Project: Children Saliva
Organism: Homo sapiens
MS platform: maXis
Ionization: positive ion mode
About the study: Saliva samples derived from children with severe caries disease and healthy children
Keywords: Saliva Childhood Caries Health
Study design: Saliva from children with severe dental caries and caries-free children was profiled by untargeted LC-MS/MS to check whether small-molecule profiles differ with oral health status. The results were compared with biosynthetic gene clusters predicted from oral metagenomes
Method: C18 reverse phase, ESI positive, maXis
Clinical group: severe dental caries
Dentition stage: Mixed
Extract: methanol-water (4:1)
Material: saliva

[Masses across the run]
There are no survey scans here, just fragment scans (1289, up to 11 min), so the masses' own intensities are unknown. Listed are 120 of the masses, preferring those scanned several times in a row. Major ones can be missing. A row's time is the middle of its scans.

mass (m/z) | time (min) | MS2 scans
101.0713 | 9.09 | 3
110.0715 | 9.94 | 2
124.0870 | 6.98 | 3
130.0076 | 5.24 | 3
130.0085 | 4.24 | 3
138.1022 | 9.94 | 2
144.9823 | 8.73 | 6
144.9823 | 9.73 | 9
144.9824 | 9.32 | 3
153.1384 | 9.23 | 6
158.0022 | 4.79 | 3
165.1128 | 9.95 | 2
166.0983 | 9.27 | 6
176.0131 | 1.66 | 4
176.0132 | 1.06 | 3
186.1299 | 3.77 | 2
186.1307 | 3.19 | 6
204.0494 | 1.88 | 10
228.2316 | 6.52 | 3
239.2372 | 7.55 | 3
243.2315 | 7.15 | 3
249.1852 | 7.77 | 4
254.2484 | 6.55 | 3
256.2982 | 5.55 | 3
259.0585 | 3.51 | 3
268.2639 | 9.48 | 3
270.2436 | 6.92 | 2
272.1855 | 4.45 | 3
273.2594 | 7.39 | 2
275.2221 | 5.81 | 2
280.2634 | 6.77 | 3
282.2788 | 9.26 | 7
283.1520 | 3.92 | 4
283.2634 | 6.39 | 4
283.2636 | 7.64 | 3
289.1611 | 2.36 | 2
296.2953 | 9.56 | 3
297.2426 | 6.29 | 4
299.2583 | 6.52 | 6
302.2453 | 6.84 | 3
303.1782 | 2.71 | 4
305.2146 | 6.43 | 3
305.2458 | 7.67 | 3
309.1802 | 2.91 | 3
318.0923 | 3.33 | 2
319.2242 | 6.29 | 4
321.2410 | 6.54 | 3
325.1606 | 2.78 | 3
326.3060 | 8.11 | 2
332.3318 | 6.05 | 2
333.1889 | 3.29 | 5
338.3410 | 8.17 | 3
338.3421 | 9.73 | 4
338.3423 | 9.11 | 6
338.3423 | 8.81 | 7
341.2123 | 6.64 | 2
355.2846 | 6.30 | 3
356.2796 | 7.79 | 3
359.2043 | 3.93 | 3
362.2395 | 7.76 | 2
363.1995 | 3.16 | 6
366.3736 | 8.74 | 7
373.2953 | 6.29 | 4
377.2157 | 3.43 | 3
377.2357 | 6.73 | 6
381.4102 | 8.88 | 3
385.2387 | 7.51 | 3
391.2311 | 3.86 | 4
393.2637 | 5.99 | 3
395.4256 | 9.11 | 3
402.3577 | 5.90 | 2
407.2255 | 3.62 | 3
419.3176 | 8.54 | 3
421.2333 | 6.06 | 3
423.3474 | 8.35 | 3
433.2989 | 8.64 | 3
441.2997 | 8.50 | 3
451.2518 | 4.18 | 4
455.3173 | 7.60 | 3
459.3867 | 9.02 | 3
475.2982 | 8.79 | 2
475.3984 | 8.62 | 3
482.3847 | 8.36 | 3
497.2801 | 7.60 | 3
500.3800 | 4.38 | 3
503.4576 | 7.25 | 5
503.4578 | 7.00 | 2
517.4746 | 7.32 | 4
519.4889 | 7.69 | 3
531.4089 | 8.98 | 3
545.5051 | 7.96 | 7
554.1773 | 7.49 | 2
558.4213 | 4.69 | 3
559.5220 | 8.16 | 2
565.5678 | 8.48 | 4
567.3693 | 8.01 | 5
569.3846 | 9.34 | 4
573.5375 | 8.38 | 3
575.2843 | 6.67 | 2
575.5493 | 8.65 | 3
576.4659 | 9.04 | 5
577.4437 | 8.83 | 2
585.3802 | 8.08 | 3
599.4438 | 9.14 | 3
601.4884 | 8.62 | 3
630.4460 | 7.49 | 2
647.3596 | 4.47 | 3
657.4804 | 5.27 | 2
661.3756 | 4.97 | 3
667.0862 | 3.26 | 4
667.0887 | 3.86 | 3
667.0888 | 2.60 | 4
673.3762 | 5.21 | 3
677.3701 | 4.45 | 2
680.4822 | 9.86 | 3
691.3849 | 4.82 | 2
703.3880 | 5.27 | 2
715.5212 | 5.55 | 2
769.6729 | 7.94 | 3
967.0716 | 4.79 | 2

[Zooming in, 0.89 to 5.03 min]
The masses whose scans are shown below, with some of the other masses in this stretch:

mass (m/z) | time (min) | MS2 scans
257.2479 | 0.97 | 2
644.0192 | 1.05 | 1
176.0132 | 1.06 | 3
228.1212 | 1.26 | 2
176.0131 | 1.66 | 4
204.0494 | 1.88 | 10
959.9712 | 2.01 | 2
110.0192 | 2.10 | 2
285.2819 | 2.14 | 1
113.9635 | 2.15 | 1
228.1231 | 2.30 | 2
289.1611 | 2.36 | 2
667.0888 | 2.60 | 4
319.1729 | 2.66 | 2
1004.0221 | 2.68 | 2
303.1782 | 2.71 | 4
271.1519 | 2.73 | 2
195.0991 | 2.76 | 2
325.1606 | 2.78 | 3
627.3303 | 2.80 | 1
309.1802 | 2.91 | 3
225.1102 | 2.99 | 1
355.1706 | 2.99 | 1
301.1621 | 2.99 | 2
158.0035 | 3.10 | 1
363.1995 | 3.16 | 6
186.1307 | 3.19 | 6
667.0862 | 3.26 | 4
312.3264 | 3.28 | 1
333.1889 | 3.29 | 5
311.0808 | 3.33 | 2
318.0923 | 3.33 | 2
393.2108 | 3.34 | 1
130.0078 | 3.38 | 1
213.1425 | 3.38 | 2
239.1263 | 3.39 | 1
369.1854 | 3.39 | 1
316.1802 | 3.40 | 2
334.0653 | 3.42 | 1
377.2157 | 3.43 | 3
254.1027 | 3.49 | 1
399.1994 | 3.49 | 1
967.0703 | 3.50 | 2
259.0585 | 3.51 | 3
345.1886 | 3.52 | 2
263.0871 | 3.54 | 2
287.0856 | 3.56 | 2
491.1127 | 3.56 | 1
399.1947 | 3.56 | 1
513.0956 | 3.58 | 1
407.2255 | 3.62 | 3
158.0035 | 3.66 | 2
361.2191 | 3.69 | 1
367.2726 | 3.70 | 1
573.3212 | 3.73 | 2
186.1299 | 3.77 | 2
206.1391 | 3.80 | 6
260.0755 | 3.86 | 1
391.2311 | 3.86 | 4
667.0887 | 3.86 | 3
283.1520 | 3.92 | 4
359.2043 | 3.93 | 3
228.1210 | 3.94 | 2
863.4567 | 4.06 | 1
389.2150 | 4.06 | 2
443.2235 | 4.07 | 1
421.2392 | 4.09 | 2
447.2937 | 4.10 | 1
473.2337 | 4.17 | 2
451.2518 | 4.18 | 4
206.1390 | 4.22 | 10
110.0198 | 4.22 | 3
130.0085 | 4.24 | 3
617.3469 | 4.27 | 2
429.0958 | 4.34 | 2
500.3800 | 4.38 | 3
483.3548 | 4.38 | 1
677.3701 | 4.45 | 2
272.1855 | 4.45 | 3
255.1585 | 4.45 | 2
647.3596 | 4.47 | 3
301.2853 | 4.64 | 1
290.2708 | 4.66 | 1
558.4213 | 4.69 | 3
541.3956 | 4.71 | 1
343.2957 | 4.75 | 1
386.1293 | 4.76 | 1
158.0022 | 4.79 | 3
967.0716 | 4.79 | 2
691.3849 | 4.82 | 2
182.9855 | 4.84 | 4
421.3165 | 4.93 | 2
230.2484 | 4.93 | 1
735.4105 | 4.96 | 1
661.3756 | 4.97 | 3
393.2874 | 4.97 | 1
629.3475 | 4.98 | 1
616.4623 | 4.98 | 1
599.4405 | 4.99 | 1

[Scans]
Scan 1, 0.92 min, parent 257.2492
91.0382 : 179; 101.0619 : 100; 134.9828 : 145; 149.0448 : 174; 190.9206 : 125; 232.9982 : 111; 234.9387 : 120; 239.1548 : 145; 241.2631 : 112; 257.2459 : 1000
Tentative composition C16H33O2+. This scan alone may not settle the call.

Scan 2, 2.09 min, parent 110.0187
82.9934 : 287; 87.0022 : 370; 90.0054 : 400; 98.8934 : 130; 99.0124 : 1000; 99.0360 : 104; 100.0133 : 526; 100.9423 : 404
Reads as inorganic or metal-containing ion. This scan alone may not settle the call.

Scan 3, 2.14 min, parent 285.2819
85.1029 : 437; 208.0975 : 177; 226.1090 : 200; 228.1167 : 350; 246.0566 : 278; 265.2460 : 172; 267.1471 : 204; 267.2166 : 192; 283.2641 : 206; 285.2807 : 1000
Formula: undetermined. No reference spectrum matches.

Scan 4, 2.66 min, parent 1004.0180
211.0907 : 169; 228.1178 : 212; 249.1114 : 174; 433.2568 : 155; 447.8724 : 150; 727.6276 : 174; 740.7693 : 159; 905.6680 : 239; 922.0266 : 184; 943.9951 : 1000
Mass differences fit C2H4O2 to 943.9951. Formula: undetermined. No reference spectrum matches.

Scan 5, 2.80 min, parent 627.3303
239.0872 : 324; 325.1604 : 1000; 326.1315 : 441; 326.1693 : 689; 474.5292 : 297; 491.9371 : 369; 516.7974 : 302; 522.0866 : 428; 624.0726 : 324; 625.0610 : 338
[2M+Na]+ of C11H22N6O4; a weak lead is COCN(COC)c1nc(N)nc(N(COC)COC)n1 or something close to it. This ion alone may not settle the call.

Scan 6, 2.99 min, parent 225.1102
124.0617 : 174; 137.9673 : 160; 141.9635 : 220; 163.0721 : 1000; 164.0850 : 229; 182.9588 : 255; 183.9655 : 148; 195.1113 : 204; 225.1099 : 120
The ion is C10H18NaO4+. This scan alone may not settle the call. Much of the strong signal is not assigned to this ion.

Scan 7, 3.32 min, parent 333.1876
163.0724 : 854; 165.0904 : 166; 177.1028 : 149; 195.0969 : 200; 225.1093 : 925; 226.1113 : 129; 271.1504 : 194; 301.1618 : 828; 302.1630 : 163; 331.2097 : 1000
The ion is C12H25N6O5+. This scan alone may not settle the call.
Peak formulas, by exact mass: m/z 177.1028 C10H13N2O+; m/z 195.0969 C6H15N2O5+; m/z 225.1093 C10H15N3O3+•; m/z 271.1504 C10H19N6O3+; m/z 301.1618 C11H21N6O4+

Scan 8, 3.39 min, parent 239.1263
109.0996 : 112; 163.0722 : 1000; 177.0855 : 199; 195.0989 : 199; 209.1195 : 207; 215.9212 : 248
Tentative composition C11H20NaO4+. This scan alone may not settle the call.
Peak formulas, by exact mass: m/z 163.0722 C8H12NaO2+; m/z 195.0989 C9H16NaO3+

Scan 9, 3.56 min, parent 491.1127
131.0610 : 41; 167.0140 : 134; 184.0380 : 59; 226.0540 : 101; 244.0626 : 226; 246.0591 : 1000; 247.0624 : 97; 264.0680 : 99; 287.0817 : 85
The ion is C20H25F2N2O6S2+. Likely class: Benzene and substituted derivatives.

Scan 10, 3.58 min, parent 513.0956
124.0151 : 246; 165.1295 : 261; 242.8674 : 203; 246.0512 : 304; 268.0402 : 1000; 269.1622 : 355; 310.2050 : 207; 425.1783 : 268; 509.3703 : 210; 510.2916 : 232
[2M+Na]+ of C10H12FNO3S; best candidate, uncertain: 4-(2-acetamidoethyl)benzenesulfonyl fluoride, CC(=O)NCCc1ccc(S(=O)(=O)F)cc1. This ion alone may not settle the call.
Peak formulas, by exact mass: m/z 165.1295 C8H18FO2+

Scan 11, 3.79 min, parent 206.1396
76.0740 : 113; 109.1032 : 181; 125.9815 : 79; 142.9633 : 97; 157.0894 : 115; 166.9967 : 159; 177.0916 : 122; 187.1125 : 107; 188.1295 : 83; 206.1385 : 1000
The ion is C9H20NO4+. This scan alone may not settle the call.

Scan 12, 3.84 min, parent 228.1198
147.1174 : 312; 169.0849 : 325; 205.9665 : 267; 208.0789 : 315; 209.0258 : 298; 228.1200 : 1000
Tentative composition C9H19NNaO4+. This ion alone may not settle the call.

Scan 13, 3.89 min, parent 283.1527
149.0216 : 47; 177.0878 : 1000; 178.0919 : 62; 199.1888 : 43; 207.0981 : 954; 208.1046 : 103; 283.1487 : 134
The ion is C11H19N6O3+. May be an in-source fragment.
Peak formulas, by exact mass: m/z 177.0878 C7H9N6+; m/z 207.0981 C8H11N6O+; m/z 283.1487 C11H19N6O3+ (precursor)

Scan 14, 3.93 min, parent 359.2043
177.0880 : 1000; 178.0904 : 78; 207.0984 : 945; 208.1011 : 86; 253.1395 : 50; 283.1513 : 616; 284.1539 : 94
The ion is C14H27N6O5+. Likely class: Organonitrogen compounds.
Peak formulas, by exact mass: m/z 207.0984 C7H15N2O5+; m/z 253.1395 C10H17N6O2+; m/z 283.1513 C11H19N6O3+

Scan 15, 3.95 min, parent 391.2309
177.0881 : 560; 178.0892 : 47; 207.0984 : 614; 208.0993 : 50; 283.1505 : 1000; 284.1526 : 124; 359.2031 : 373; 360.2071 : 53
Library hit: Hexa(methoxymethyl)melamine; C15H30N6O6; [M+H]+; C(OC)N(COC)c1nc(N(COC)COC)nc(N(COC)COC)n1.
Peak formulas, by exact mass: m/z 283.1505 C13H21N3O4+•; m/z 359.2031 C14H27N6O5+

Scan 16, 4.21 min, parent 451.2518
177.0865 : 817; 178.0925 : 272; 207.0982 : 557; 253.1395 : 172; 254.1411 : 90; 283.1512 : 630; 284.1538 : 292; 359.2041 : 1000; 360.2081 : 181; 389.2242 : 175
Tentative composition C17H35N6O8+.
Possible structures for C17H34N6O8 [M+H]+ (probability): COCOCN(COC)c1nc(N(COC)COC)nc(N(COC)COCOC)n1, p=0.16; none of these, p=0.84
Peak formulas, by exact mass: m/z 177.0865 C6H13N2O4+; m/z 253.1395 C9H21N2O6+; m/z 283.1512 C10H23N2O7+; m/z 359.2041 C14H27N6O5+; m/z 389.2242 C16H31N5O6+•

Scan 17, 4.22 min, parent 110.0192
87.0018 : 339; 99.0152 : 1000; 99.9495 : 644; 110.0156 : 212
Reads as inorganic or metal-containing ion. This scan alone may not settle the call.

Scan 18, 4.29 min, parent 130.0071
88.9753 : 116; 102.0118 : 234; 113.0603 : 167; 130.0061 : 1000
Ion C3H4N3OS+, likely [M+H]+ of C3H3N3OS; structure open.

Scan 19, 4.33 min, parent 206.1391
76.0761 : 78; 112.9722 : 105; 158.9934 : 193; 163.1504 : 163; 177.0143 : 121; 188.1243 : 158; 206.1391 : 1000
Tentative composition C9H20NO4+.

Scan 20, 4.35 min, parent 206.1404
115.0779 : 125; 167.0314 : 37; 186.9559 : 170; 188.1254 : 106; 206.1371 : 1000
The ion is C9H20NO4+. This scan alone may not settle the call.

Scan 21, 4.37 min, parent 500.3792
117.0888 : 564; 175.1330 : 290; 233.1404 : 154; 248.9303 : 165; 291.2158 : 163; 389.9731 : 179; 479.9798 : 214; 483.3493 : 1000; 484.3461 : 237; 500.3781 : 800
The ion is C24H54NO9+. This scan alone may not settle the call. Much of the strong signal is not assigned to this ion.

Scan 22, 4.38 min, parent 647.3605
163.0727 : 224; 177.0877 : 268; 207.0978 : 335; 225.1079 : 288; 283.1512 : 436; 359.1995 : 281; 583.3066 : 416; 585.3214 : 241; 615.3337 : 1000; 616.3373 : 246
[M+H]+ of C24H46N12O9; best candidate, uncertain: COCN(COC)c1nc(NCOCNc2nc(N(COC)COC)nc(N(COC)COC)n2)nc(N(COC)COC)n1. This scan alone may not settle the call.
Possible structures for C24H46N12O9 [M+H]+ (probability): COCN(COC)c1nc(NCOCNc2nc(N(COC)COC)nc(N(COC)COC)n2)nc(N(COC)COC)n1, p=0.50; none of these, p=0.50
Peak formulas, by exact mass: m/z 163.0727 C6H7N6+; m/z 583.3066 C22H39N12O7+; m/z 585.3214 C22H41N12O7+; m/z 615.3337 C23H43N12O8+

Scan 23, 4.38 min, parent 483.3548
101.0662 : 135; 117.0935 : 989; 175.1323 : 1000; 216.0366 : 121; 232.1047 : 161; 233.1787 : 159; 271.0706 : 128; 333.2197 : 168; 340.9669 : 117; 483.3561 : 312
Likely PPG (8), CC(O)COC(C)COC(C)COC(C)COC(C)COC(C)COC(C)COC(C)CO (C24H50O9, [M+H]+). Much of the strong signal is not assigned to this ion.

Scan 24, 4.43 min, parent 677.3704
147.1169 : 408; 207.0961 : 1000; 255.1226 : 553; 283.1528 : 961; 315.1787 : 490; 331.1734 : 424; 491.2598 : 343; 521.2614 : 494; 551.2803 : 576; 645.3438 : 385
Mass differences fit CH4O to 645.3438. By mass alone: 147.1169 C11H15+. Formula: undetermined. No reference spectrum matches.

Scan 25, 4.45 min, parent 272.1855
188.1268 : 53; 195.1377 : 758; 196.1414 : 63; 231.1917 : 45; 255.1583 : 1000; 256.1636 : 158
Tentative composition C14H26NO4+. This scan alone may not settle the call.
Peak formulas, by exact mass: m/z 188.1268 C9H18NO3+; m/z 195.1377 C12H19O2+; m/z 255.1583 C14H23O4+

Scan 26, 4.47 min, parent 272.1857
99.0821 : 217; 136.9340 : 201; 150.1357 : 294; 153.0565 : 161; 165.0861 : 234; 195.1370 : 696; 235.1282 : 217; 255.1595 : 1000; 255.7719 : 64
Tentative composition C14H26NO4+.
Peak formulas, by exact mass: m/z 195.1370 C12H19O2+; m/z 255.1595 C14H23O4+

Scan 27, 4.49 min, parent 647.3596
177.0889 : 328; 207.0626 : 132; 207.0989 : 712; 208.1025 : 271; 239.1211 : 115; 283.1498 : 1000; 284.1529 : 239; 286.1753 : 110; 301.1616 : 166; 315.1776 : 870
[M+H]+ of C24H46N12O9; best candidate, uncertain: COCN(COC)c1nc(NCOCNc2nc(N(COC)COC)nc(N(COC)COC)n2)nc(N(COC)COC)n1. This scan alone may not settle the call.
Possible structures for C24H46N12O9 [M+H]+ (probability): COCN(COC)c1nc(NCOCNc2nc(N(COC)COC)nc(N(COC)COC)n2)nc(N(COC)COC)n1, p=0.52; none of these, p=0.48
Peak formulas, by exact mass: m/z 177.0889 C7H9N6+; m/z 207.0626 C7H7N6O2+; m/z 207.0989 C8H11N6O+

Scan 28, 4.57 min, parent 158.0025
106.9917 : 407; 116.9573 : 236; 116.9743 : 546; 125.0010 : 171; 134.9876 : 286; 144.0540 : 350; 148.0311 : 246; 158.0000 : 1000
Reads as inorganic or metal-containing ion. This scan alone may not settle the call.

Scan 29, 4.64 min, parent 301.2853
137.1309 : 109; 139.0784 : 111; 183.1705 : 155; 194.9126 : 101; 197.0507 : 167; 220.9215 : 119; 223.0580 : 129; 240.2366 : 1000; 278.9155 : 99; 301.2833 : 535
The ion is C17H37N2O2+. This scan alone may not settle the call. Much of the strong signal is not assigned to this ion.

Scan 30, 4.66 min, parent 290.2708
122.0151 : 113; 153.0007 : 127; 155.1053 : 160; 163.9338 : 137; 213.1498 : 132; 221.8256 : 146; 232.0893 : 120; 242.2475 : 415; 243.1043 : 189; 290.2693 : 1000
Tentative composition C16H36NO3+. This scan alone may not settle the call.

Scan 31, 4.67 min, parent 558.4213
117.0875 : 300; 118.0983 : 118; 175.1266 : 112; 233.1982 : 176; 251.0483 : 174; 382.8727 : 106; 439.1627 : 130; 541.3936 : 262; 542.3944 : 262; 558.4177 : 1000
The ion is C27H60NO10+. This scan alone may not settle the call.

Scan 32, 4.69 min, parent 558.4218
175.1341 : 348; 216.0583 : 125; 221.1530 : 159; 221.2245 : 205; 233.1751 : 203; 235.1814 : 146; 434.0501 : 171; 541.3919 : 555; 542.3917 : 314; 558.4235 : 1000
The ion is C27H60NO10+. This scan alone may not settle the call.

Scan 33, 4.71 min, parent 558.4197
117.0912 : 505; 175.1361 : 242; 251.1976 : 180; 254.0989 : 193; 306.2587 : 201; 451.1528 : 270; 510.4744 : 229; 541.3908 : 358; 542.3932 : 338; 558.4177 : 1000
The ion is C27H60NO10+. This scan alone may not settle the call.

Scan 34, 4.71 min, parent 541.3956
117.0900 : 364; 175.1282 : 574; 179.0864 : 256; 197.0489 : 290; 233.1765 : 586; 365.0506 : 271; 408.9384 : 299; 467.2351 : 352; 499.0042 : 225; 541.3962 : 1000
Tentative composition C27H57O10+. Much of the strong signal is not assigned to this ion.

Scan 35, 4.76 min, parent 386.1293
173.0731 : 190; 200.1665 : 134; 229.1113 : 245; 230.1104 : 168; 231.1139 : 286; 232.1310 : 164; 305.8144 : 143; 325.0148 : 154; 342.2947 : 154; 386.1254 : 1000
Tentative composition C18H20N5O3S+. This scan alone may not settle the call.

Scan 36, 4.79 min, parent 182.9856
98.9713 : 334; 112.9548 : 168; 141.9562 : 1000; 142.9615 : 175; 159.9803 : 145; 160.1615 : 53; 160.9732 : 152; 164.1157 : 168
Reads as inorganic or metal-containing ion. This scan alone may not settle the call.

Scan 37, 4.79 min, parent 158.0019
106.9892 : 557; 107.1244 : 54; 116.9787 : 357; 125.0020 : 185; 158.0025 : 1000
Reads as inorganic or metal-containing ion. This scan alone may not settle the call.

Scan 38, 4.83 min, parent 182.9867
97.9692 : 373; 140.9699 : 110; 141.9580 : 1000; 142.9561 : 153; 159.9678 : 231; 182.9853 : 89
Likely iron adduct ion: FeC5H7N2O2+.

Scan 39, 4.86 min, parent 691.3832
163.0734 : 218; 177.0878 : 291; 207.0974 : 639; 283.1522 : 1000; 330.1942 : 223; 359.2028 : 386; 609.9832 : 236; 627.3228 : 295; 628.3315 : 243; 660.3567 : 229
Ion C42H51N4O5+, likely [M+H]+ of C42H50N4O5; structure open. This scan alone may not settle the call.
Possible structures for C42H50N4O5 [M+H]+ (probability): CCC12CC3CC4(CN5CCC67C(=C(C(=O)OC)CC8(CCOC48)C56)Nc4ccccc47)CN4c5ccccc5C5(CCN(CC(O)C1O)C25)C34, p=0.21; none of these, p=0.79
Peak formulas, by exact mass: m/z 163.0734 C8H9N3O+•; m/z 177.0878 C6H13N2O4+; m/z 207.0974 C7H15N2O5+; m/z 359.2028 C25H27O2+; m/z 627.3228 C41H43N2O4+; m/z 628.3315 C41H44N2O4+•

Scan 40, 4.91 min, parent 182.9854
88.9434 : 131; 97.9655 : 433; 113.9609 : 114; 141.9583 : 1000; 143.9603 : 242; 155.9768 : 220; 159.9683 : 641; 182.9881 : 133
Reads as inorganic or metal-containing ion.

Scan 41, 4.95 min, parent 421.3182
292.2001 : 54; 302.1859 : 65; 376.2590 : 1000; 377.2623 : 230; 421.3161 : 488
Mass differences fit C2H7N to 376.2590. Formula candidates: C23H41N4O3+, score 0.16. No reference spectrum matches.

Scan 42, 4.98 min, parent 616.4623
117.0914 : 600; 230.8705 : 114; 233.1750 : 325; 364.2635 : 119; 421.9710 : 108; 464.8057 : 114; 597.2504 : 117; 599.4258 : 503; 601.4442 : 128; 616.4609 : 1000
Tentative composition C30H66NO11+. This ion alone may not settle the call.

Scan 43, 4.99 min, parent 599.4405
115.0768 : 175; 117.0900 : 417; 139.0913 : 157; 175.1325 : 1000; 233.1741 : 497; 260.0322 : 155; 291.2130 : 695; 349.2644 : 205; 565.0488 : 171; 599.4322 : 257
Tentative composition C30H63O11+. This scan alone may not settle the call.

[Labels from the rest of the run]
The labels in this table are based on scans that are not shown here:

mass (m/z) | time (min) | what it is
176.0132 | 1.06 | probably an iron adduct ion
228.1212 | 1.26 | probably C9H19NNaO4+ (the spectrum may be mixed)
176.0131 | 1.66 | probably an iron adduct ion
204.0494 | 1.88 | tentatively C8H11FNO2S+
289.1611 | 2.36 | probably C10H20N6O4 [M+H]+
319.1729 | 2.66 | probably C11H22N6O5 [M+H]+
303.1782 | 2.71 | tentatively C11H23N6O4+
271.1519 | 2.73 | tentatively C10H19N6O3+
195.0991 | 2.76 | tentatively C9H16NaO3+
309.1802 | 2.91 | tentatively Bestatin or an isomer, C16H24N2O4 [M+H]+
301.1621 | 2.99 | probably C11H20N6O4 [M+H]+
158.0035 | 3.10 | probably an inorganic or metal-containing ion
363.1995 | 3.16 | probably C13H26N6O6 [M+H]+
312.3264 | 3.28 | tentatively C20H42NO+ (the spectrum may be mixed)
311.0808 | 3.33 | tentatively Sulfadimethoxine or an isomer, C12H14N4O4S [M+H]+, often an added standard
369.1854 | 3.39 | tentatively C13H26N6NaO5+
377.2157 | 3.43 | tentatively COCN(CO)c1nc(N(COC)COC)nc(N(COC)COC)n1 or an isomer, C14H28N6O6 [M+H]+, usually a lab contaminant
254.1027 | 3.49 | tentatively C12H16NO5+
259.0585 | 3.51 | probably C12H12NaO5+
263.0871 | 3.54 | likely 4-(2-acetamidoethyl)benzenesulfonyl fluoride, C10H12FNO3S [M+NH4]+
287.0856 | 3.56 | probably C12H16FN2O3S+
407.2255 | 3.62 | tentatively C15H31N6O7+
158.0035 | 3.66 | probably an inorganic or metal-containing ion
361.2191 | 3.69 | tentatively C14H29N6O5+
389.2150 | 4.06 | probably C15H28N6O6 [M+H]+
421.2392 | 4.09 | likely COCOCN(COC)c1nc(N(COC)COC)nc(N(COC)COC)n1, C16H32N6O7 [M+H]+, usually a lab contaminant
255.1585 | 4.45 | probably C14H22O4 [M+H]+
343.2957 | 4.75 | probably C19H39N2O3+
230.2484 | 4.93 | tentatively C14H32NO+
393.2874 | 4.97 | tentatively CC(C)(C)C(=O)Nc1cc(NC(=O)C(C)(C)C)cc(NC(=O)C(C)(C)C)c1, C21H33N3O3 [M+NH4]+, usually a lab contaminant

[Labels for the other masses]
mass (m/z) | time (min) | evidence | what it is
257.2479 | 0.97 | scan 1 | tentatively C16H33O2+
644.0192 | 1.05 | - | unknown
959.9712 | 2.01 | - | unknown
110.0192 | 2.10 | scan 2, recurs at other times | probably an inorganic or metal-containing ion (perhaps background, or a peak's tail)
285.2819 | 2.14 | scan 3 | unknown
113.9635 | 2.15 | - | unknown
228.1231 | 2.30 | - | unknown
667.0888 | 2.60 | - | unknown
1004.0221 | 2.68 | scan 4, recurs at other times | unknown (perhaps background, or a peak's tail)
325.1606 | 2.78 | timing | probably [M+Na]+ of the molecule that gives 627.3303 (tentatively COCN(COC)c1nc(N)nc(N(COC)COC)n1 or an isomer), usually a lab contaminant
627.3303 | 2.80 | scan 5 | tentatively COCN(COC)c1nc(N)nc(N(COC)COC)n1 or an isomer, C11H22N6O4 [2M+Na]+, usually a lab contaminant
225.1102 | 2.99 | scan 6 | probably C10H18NaO4+ (the spectrum may be mixed)
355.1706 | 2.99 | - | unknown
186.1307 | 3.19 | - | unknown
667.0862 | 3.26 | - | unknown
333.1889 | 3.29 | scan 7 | probably C12H25N6O5+
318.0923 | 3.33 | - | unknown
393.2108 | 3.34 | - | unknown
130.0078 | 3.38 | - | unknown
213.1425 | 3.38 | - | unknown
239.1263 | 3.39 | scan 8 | tentatively C11H20NaO4+
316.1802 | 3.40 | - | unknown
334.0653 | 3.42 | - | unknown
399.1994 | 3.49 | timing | probably [M+Na]+ of the molecule that gives 377.2157 (tentatively COCN(CO)c1nc(N(COC)COC)nc(N(COC)COC)n1 or an isomer), usually a lab contaminant
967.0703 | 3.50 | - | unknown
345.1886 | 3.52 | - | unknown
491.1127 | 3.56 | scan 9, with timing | probably [2M+H]+ of the molecule that gives 263.0871 (likely 4-(2-acetamidoethyl)benzenesulfonyl fluoride)
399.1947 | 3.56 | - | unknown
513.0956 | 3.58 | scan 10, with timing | probably [2M+Na]+ of the molecule that gives 263.0871 (likely 4-(2-acetamidoethyl)benzenesulfonyl fluoride)
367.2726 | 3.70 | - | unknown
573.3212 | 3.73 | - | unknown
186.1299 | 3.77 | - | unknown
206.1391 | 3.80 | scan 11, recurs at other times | probably C9H20NO4+ (perhaps background, or a peak's tail)
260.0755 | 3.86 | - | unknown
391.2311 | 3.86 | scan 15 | putatively Hexa(methoxymethyl)melamine, C15H30N6O6 [M+H]+, usually a lab contaminant
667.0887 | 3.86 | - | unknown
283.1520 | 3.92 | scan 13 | probably C11H19N6O3+
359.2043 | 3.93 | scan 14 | C14H27N6O5+
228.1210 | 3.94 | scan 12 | tentatively C9H19NNaO4+
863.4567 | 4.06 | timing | probably [2M+Na]+ of the molecule that gives 421.2392 (likely COCOCN(COC)c1nc(N(COC)COC)nc(N(COC)COC)n1), usually a lab contaminant
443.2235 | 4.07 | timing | probably [M+Na]+ of the molecule that gives 421.2392 (likely COCOCN(COC)c1nc(N(COC)COC)nc(N(COC)COC)n1), usually a lab contaminant
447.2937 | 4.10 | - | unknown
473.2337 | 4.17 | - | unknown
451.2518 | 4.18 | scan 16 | tentatively C17H35N6O8+
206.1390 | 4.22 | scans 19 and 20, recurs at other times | tentatively C9H20NO4+ (perhaps background, or a peak's tail)
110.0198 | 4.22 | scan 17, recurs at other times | probably an inorganic or metal-containing ion (perhaps background, or a peak's tail)
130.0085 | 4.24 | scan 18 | probably C3H3N3OS [M+H]+
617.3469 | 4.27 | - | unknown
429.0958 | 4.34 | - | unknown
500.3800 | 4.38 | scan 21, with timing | probably [M+NH4]+ of the molecule that gives 483.3548 (likely PPG (8)), usually a lab contaminant
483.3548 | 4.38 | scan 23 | likely PPG (8), C24H50O9 [M+H]+ (the spectrum may be mixed), usually a lab contaminant
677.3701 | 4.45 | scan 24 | unknown
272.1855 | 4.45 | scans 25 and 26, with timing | probably [M+NH4]+ of the molecule that gives 255.1585 (C14H22O4)
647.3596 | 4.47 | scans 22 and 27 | tentatively COCN(COC)c1nc(NCOCNc2nc(N(COC)COC)nc(N(COC)COC)n2)nc(N(COC)COC)n1, C24H46N12O9 [M+H]+, usually a lab contaminant
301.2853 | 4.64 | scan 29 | probably C17H37N2O2+ (the spectrum may be mixed)
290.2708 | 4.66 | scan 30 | tentatively C16H36NO3+
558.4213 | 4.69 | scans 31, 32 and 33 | probably C27H60NO10+
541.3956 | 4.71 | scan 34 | tentatively C27H57O10+ (the spectrum may be mixed)
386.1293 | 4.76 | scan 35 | tentatively C18H20N5O3S+
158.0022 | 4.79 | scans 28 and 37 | probably an inorganic or metal-containing ion
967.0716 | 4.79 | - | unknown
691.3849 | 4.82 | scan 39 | probably C42H50N4O5 [M+H]+
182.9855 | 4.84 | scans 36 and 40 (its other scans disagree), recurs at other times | probably an inorganic or metal-containing ion (perhaps background, or a peak's tail)
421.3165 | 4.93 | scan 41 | unknown
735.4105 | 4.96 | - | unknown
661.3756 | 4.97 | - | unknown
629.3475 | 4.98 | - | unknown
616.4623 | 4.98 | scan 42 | tentatively C30H66NO11+
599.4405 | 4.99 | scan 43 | tentatively C30H63O11+

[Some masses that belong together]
- At 2.80 min, 2 masses probably come from one molecule, tentatively COCN(COC)c1nc(N)nc(N(COC)COC)n1 or an isomer (C11H22N6O4), usually a lab contaminant: 627.3303 [2M+Na]+ and 325.1606 [M+Na]+.
- At 3.43 min, 2 masses probably come from one molecule, tentatively COCN(CO)c1nc(N(COC)COC)nc(N(COC)COC)n1 or an isomer (C14H28N6O6), usually a lab contaminant: 377.2157 [M+H]+ and 399.1994 [M+Na]+.
- At 3.54 min, 3 masses probably come from one molecule, likely 4-(2-acetamidoethyl)benzenesulfonyl fluoride (C10H12FNO3S): 263.0871 [M+NH4]+, 491.1127 [2M+H]+ and 513.0956 [2M+Na]+.
- At 4.09 min, 3 masses probably come from one molecule, likely COCOCN(COC)c1nc(N(COC)COC)nc(N(COC)COC)n1 (C16H32N6O7), usually a lab contaminant: 421.2392 [M+H]+, 443.2235 [M+Na]+ and 863.4567 [2M+Na]+.
- At 4.38 min, 2 masses probably come from one molecule, likely PPG (8) (C24H50O9), usually a lab contaminant: 483.3548 [M+H]+ and 500.3800 [M+NH4]+.
- At 4.45 min, 2 masses probably come from one molecule, C14H22O4: 255.1585 [M+H]+ and 272.1855 [M+NH4]+.